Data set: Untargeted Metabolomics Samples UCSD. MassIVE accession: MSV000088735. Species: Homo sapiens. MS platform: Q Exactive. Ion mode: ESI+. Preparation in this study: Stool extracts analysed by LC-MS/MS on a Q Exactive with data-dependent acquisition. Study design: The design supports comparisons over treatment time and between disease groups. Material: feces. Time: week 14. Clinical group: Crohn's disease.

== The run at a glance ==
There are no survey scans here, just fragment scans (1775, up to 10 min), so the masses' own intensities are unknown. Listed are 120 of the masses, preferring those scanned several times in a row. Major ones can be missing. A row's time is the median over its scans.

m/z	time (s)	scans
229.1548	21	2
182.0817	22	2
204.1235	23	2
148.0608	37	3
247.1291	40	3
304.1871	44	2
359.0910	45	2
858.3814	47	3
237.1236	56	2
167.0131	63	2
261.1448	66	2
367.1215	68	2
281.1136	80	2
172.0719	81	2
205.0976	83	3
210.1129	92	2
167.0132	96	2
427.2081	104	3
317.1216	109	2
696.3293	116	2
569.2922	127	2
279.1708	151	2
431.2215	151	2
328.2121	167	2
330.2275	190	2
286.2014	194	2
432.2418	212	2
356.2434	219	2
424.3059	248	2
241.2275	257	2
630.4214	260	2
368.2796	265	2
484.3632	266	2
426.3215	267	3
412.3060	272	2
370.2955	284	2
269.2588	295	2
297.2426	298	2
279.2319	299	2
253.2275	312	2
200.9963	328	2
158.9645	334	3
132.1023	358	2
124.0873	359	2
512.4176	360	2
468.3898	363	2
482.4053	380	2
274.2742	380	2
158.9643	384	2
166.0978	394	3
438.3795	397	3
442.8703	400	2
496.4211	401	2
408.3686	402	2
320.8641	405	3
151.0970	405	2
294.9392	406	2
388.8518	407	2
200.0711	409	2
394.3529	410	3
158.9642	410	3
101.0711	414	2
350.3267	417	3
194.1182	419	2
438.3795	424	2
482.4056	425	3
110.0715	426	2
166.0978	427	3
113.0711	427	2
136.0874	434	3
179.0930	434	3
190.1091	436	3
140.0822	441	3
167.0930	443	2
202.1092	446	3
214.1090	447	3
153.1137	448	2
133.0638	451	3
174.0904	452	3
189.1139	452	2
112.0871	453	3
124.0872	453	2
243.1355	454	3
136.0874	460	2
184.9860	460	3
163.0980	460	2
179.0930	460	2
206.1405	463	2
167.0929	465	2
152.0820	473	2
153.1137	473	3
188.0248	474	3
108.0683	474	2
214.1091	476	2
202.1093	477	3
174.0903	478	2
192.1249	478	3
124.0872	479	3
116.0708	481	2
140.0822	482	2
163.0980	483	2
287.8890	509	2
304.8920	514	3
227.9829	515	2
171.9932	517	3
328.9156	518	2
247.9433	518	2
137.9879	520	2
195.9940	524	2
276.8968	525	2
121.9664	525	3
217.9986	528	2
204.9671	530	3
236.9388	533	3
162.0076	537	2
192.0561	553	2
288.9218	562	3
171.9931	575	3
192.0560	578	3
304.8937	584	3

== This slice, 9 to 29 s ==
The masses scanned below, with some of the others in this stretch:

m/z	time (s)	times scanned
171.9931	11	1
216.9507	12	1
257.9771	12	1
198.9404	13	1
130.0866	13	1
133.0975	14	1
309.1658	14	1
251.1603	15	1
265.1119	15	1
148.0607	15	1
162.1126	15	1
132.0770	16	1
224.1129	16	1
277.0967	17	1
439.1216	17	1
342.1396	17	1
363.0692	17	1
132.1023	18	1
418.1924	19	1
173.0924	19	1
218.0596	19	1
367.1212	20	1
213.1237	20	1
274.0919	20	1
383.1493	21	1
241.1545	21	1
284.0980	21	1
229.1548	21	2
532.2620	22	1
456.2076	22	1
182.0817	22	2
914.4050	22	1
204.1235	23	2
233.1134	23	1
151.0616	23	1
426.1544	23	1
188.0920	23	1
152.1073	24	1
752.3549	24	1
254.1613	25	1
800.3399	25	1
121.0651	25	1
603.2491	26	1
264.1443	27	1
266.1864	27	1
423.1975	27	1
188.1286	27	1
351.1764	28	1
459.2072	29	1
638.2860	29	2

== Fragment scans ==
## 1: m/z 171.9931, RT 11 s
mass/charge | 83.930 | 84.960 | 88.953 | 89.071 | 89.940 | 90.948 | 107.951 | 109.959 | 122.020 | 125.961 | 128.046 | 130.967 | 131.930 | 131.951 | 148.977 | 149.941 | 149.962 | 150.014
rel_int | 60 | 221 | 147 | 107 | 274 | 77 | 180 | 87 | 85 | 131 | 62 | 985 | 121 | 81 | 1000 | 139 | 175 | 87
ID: Reads as inorganic or metal-containing ion. (p = 0.80)

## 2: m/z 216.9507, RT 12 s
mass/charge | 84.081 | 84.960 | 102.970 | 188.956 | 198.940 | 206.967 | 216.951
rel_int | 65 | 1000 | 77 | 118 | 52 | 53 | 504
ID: Reads as inorganic or metal-containing ion. (p = 0.80)

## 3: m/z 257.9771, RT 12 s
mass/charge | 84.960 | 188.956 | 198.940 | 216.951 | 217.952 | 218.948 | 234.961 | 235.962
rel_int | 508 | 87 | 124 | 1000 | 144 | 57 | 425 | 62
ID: Reads as inorganic or metal-containing ion. (p = 0.80)

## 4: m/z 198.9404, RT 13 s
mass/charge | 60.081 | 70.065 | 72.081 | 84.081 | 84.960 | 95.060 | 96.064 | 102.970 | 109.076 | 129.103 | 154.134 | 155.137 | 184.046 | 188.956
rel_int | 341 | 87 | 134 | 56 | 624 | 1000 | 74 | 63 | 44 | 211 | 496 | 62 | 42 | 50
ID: No formula scored well. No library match.

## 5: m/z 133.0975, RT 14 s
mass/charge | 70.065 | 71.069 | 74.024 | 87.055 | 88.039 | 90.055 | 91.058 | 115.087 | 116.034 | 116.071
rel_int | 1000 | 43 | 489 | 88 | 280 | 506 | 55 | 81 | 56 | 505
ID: Losses from the precursor: NH3 to 116.071, C2H7N to 88.039, C3H9N to 74.024. Assigned ions: 116.071 C5H10NO2+, 90.055 C3H8NO2+, 88.039 C3H6NO2+, 87.055 C3H7N2O+, 74.024 C2H4NO2+, 70.065 C4H8N+. Likely Ornithine, NCCCC(N)C(=O)O (C5H12N2O2, [M+H]+). (p = 0.75). Likely class: Carboxylic acids and derivatives.
Chance of each structure for C5H12N2O2 [M+H]+:
  Ornithine, NCCCC(N)C(=O)O 75%
  something else 25%

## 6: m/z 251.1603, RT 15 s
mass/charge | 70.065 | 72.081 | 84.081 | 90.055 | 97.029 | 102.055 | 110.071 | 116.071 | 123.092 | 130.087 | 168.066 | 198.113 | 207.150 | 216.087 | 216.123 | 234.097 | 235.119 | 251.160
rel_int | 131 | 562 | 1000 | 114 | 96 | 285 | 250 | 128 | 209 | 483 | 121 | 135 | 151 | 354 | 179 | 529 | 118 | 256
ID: Losses from the precursor: H2O + NH3 to 216.123. Ion C10H23N2O5+, likely [M+H]+ of C10H22N2O5; structure open. (p = 0.84).
Chance of each structure for C10H22N2O5 [M+H]+:
  NCCCCNCC(=O)C(O)C(O)C(O)CO (in silico) 6%
  NCCCCNCC1(O)OCC(O)C(O)C1O (in silico) 5%
  something else 89%

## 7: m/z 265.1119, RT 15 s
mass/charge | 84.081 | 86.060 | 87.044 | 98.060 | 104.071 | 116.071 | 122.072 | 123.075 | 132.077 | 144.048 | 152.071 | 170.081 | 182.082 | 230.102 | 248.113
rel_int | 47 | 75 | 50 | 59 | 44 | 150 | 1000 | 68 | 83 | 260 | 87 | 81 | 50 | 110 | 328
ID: Composition C12H17N4OS+; not identified further. (p = 0.98) Likely class: Diazines. This scan alone may not settle the call.

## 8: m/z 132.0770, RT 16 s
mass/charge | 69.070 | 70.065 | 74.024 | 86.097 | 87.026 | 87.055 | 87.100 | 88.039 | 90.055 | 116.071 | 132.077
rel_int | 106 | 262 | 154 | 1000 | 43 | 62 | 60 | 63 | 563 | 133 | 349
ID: Fragments: 90.055 C3H8NO2+, 88.039 C3H6NO2+, 74.024 C2H4NO2+. Likely Creatine, CN(CC(=O)O)C(=N)N (C4H9N3O2, [M+H]+).

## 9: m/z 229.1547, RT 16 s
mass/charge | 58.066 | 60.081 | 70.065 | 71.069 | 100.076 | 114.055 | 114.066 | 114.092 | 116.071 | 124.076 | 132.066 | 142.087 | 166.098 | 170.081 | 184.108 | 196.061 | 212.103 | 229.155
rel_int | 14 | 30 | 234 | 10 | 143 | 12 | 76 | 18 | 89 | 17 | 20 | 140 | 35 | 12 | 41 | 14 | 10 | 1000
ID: [M]+ of C11H21N2O3; best candidate, uncertain: Tmap, CC(C(=O)N1CCCC1C(=O)[O-])[N+](C)(C)C. (p = 0.64). Likely class: Carboxylic acids and derivatives.
Chance of each structure for C11H20N2O3 [M]+:
  Tmap, CC(C(=O)N1CCCC1C(=O)[O-])[N+](C)(C)C 64%
  something else 36%

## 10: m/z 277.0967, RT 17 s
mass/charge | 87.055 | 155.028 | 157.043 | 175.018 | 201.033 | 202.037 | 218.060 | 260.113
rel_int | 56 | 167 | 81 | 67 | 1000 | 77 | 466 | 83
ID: Formula candidates: C9H17N4O4S+, score 0.84. The first would be C9H16N4O4S as [M+H]+. If C9H17N4O4S+: assigned product ions: 218.060 C7H12N3O3S+, 201.033 C7H9N2O3S+, 175.018 C5H7N2O3S+, 157.043 C6H9N2OS+, 155.028 C6H7N2OS+, 87.055 C3H7N2O+. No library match.

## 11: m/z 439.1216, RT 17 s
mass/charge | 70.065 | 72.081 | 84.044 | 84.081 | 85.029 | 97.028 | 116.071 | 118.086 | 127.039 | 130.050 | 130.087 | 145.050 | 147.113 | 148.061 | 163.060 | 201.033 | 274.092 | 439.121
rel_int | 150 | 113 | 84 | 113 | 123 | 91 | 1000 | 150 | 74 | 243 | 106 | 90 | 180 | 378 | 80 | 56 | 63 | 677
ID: Small ions: 148.061 C5H10NO4+, 147.113 C6H15N2O2+, 130.050 C5H8NO3+, 118.086 C5H12NO2+, 116.071 C5H10NO2+. Formula candidates: C16H19N6O9+, score 0.52. The first would be C16H18N6O9 as [M+H]+. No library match.

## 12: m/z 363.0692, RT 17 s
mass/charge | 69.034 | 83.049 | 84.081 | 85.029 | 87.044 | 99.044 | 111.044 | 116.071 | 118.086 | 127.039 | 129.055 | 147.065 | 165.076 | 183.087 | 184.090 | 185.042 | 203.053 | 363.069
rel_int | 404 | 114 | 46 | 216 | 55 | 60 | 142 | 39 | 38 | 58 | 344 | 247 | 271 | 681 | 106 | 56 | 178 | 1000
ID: Ion C12H20KO10+, likely [M+K]+ of C12H20O10; structure open. Another ion of the same compound would help confirm this. (p = 0.83)

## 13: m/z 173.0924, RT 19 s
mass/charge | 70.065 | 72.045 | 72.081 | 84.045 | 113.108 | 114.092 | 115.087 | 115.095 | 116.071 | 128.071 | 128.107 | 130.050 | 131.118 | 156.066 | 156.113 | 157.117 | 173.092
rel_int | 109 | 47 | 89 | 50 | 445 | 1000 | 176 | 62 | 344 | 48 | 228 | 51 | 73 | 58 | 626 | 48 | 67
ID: Ion C7H13N2O3+, likely [M+H]+ of C7H12N2O3; structure open. (p = 0.72)

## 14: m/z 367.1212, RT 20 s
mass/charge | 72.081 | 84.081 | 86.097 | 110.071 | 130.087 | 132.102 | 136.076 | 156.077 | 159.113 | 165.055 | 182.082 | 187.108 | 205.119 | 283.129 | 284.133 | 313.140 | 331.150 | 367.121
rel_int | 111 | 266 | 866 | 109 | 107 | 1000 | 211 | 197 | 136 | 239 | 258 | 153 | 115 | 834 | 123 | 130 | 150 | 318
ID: Small ions: 156.077 C6H10N3O2+, 136.076 C8H10NO+, 132.102 C6H14NO2+, 86.097 C5H12N+, 84.081 C5H10N+. Possible markers: 136.076 (tyrosine immonium), 86.097 (leucine or isoleucine immonium), 84.081 (lysine or pipecolate immonium). No formula scored well. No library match.

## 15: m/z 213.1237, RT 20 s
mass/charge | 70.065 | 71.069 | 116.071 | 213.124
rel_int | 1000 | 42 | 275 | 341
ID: [M+H]+ of C10H16N2O3; probably Pro-Pro, O=C(O)C1CCCN1C(=O)C1CCCN1 or a near isomer. (p = 0.74) Likely class: Carboxylic acids and derivatives.

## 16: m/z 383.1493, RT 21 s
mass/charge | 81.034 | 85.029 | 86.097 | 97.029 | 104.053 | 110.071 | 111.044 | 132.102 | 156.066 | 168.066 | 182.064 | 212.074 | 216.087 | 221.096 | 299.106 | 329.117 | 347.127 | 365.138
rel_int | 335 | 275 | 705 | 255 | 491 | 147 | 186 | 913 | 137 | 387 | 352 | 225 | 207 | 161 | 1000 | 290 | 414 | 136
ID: Losses from the precursor: H2O to 365.138, 2 H2O to 347.127, 3 H2O to 329.117, C6H10O5 to 221.096. Ion C14H27N2O8S+, likely [M+H]+ of C14H26N2O8S; structure open. (p = 0.89). Likely class: Carboxylic acids and derivatives.
Chance of each structure for C14H26N2O8S [M+H]+:
  CSCCC(NCC(=O)C(O)C(O)C(O)CO)C(=O)NC(C)C(=O)O (in silico) 9%
  CSCCC(NC(=O)C(C)NCC(=O)C(O)C(O)C(O)CO)C(=O)O (in silico) 3%
  something else 88%

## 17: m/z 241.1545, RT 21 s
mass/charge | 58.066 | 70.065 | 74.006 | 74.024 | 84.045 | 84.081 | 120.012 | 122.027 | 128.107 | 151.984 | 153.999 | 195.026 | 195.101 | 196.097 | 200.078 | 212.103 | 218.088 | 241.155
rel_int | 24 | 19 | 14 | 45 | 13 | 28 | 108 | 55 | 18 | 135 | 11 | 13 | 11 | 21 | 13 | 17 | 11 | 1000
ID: Losses from the precursor: C2H7N to 196.097. Composition C12H21N2O3+; not identified further. This scan alone may not settle the call.

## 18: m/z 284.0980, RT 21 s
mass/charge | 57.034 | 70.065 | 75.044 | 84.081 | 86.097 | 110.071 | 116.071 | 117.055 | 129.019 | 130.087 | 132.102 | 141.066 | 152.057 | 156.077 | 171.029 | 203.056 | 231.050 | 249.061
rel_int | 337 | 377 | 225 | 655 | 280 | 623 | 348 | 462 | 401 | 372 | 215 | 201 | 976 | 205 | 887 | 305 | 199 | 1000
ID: Losses from the precursor: H2O + NH3 to 249.061. Ion formula probably C10H14N5O5+. This scan alone may not settle the call. (p = 0.73)

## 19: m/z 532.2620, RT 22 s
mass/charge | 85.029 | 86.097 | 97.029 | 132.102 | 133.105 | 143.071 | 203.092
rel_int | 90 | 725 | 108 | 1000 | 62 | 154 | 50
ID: Small ions: 143.071 C7H11O3+, 132.102 C6H14NO2+, 97.029 C5H5O2+, 86.097 C5H12N+, 85.029 C4H5O2+. Possible markers: 86.097 (leucine or isoleucine immonium). Formula candidates: C21H42NO14+, score 0.19. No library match.

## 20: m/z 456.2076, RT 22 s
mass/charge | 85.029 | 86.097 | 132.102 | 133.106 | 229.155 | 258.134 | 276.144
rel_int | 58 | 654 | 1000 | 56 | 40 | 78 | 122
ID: Losses from the precursor: C6H12O6 to 276.144, C12H20O10 to 132.102. Ion C18H34NO12+, likely [M+H]+ of C18H33NO12; structure open. (p = 0.88).
Chance of each structure for C18H33NO12 [M+H]+:
  CC(C)CC(NCC1(O)OC(CO)C(OC2OC(CO)C(O)C(O)C2O)C1O)C(=O)O 10%
  CC(C)CC(NCC1(O)OCC(O)C(OC2OC(CO)C(O)C(O)C2O)C1O)C(=O)O 8%
  something else 82%

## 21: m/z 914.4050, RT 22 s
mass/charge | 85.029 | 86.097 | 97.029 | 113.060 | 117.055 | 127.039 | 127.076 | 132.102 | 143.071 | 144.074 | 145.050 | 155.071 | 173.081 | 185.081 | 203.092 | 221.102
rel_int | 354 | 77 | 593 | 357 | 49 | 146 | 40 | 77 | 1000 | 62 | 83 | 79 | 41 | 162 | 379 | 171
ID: Small ions: 143.071 C7H11O3+, 127.039 C6H7O3+, 113.060 C6H9O2+, 97.029 C5H5O2+, 85.029 C4H5O2+. No formula scored well. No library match.

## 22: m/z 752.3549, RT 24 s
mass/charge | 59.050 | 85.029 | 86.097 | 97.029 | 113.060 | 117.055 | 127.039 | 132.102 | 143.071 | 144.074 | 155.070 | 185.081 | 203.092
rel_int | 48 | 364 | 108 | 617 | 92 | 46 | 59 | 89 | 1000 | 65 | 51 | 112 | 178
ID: Small ions: 143.071 C7H11O3+, 113.060 C6H9O2+, 97.029 C5H5O2+, 86.097 C5H12N+, 85.029 C4H5O2+. Formula candidates: C30H58NO20+, score 0.57; C41H51N3NaO9+, score 0.11. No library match.

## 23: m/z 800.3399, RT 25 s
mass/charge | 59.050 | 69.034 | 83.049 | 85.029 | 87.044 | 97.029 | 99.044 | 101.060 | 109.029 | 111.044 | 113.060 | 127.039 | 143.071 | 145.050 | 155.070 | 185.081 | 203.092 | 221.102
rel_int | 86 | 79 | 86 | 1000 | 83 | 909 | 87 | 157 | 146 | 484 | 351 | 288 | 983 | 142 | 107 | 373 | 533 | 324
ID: Small ions: 143.071 C7H11O3+, 113.060 C6H9O2+, 111.044 C6H7O2+, 97.029 C5H5O2+, 85.029 C4H5O2+. No formula scored well. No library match.

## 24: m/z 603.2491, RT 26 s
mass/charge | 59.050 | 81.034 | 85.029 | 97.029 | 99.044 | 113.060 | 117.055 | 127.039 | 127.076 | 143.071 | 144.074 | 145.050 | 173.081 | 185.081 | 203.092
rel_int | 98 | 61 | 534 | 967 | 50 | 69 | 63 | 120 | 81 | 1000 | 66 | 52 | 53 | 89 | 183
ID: Fragments: 143.071 C7H11O3+, 97.029 C5H5O2+, 85.029 C4H5O2+. Ion formula probably C24H43O17+. (p = 0.76)

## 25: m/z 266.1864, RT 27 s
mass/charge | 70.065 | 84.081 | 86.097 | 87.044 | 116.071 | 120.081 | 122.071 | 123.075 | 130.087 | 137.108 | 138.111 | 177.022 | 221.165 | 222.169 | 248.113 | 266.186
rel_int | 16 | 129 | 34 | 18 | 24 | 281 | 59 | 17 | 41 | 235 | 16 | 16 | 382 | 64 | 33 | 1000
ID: Losses from the precursor: CH3NO to 221.165. Small ions: 137.108 C8H13N2+, 130.087 C6H12NO2+, 122.071 C6H8N3+, 120.081 C8H10N+, 84.081 C5H10N+. Possible markers: 120.081 (phenylalanine immonium), 84.081 (lysine or pipecolate immonium). Formula candidates: C14H24N3O2+, score 0.50. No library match.

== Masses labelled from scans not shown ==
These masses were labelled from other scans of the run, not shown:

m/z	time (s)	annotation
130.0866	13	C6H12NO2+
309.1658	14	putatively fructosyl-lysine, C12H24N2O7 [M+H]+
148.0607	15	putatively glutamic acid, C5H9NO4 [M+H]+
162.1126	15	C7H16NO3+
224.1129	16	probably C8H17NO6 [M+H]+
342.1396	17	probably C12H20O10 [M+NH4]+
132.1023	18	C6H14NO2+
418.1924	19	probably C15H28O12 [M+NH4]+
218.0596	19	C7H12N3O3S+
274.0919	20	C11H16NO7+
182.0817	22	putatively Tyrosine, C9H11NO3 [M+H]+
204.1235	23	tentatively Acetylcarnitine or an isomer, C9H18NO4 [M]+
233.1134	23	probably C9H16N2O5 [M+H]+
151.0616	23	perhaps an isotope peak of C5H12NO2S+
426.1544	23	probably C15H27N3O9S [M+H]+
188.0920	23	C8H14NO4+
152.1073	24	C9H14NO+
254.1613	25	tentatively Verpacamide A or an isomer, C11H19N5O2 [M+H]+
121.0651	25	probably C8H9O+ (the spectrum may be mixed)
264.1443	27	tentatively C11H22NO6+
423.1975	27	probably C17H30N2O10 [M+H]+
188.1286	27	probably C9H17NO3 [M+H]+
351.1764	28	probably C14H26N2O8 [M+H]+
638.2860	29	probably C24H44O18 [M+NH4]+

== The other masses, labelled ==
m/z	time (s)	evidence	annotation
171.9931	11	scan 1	probably an inorganic or metal-containing ion
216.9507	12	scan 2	probably an inorganic or metal-containing ion
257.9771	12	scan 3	probably an inorganic or metal-containing ion
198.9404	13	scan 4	unknown
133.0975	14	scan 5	likely Ornithine, C5H12N2O2 [M+H]+
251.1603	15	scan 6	probably C10H22N2O5 [M+H]+
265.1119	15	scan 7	probably C12H17N4OS+
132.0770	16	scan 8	likely Creatine, C4H9N3O2 [M+H]+
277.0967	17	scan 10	unknown
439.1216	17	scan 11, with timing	probably [M+K]+ of the molecule that gives 418.1924 (C15H28O12)
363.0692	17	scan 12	probably C12H20O10 [M+K]+
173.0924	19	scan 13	probably C7H12N2O3 [M+H]+
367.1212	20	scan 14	unknown
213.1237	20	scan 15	likely Pro-Pro or an isomer, C10H16N2O3 [M+H]+
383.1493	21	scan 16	probably C14H26N2O8S [M+H]+
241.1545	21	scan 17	probably C12H21N2O3+
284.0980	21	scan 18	tentatively C10H14N5O5+
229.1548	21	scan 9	tentatively Tmap, C11H21N2O3 [M]+
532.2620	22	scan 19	unknown
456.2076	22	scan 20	probably C18H33NO12 [M+H]+
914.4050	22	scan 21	unknown
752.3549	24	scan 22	unknown
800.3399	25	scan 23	unknown
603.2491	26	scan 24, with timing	probably [M+H-H2O]+ of the molecule that gives 638.2860 (C24H44O18)
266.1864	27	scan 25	unknown
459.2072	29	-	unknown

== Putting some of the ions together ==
- At 19 s, 2 masses probably come from one molecule, C15H28O12: 418.1924 [M+NH4]+ and 439.1216 [M+K]+.
- At 29 s, 2 masses probably come from one molecule, C24H44O18: 638.2860 [M+NH4]+ and 603.2491 [M+H-H2O]+.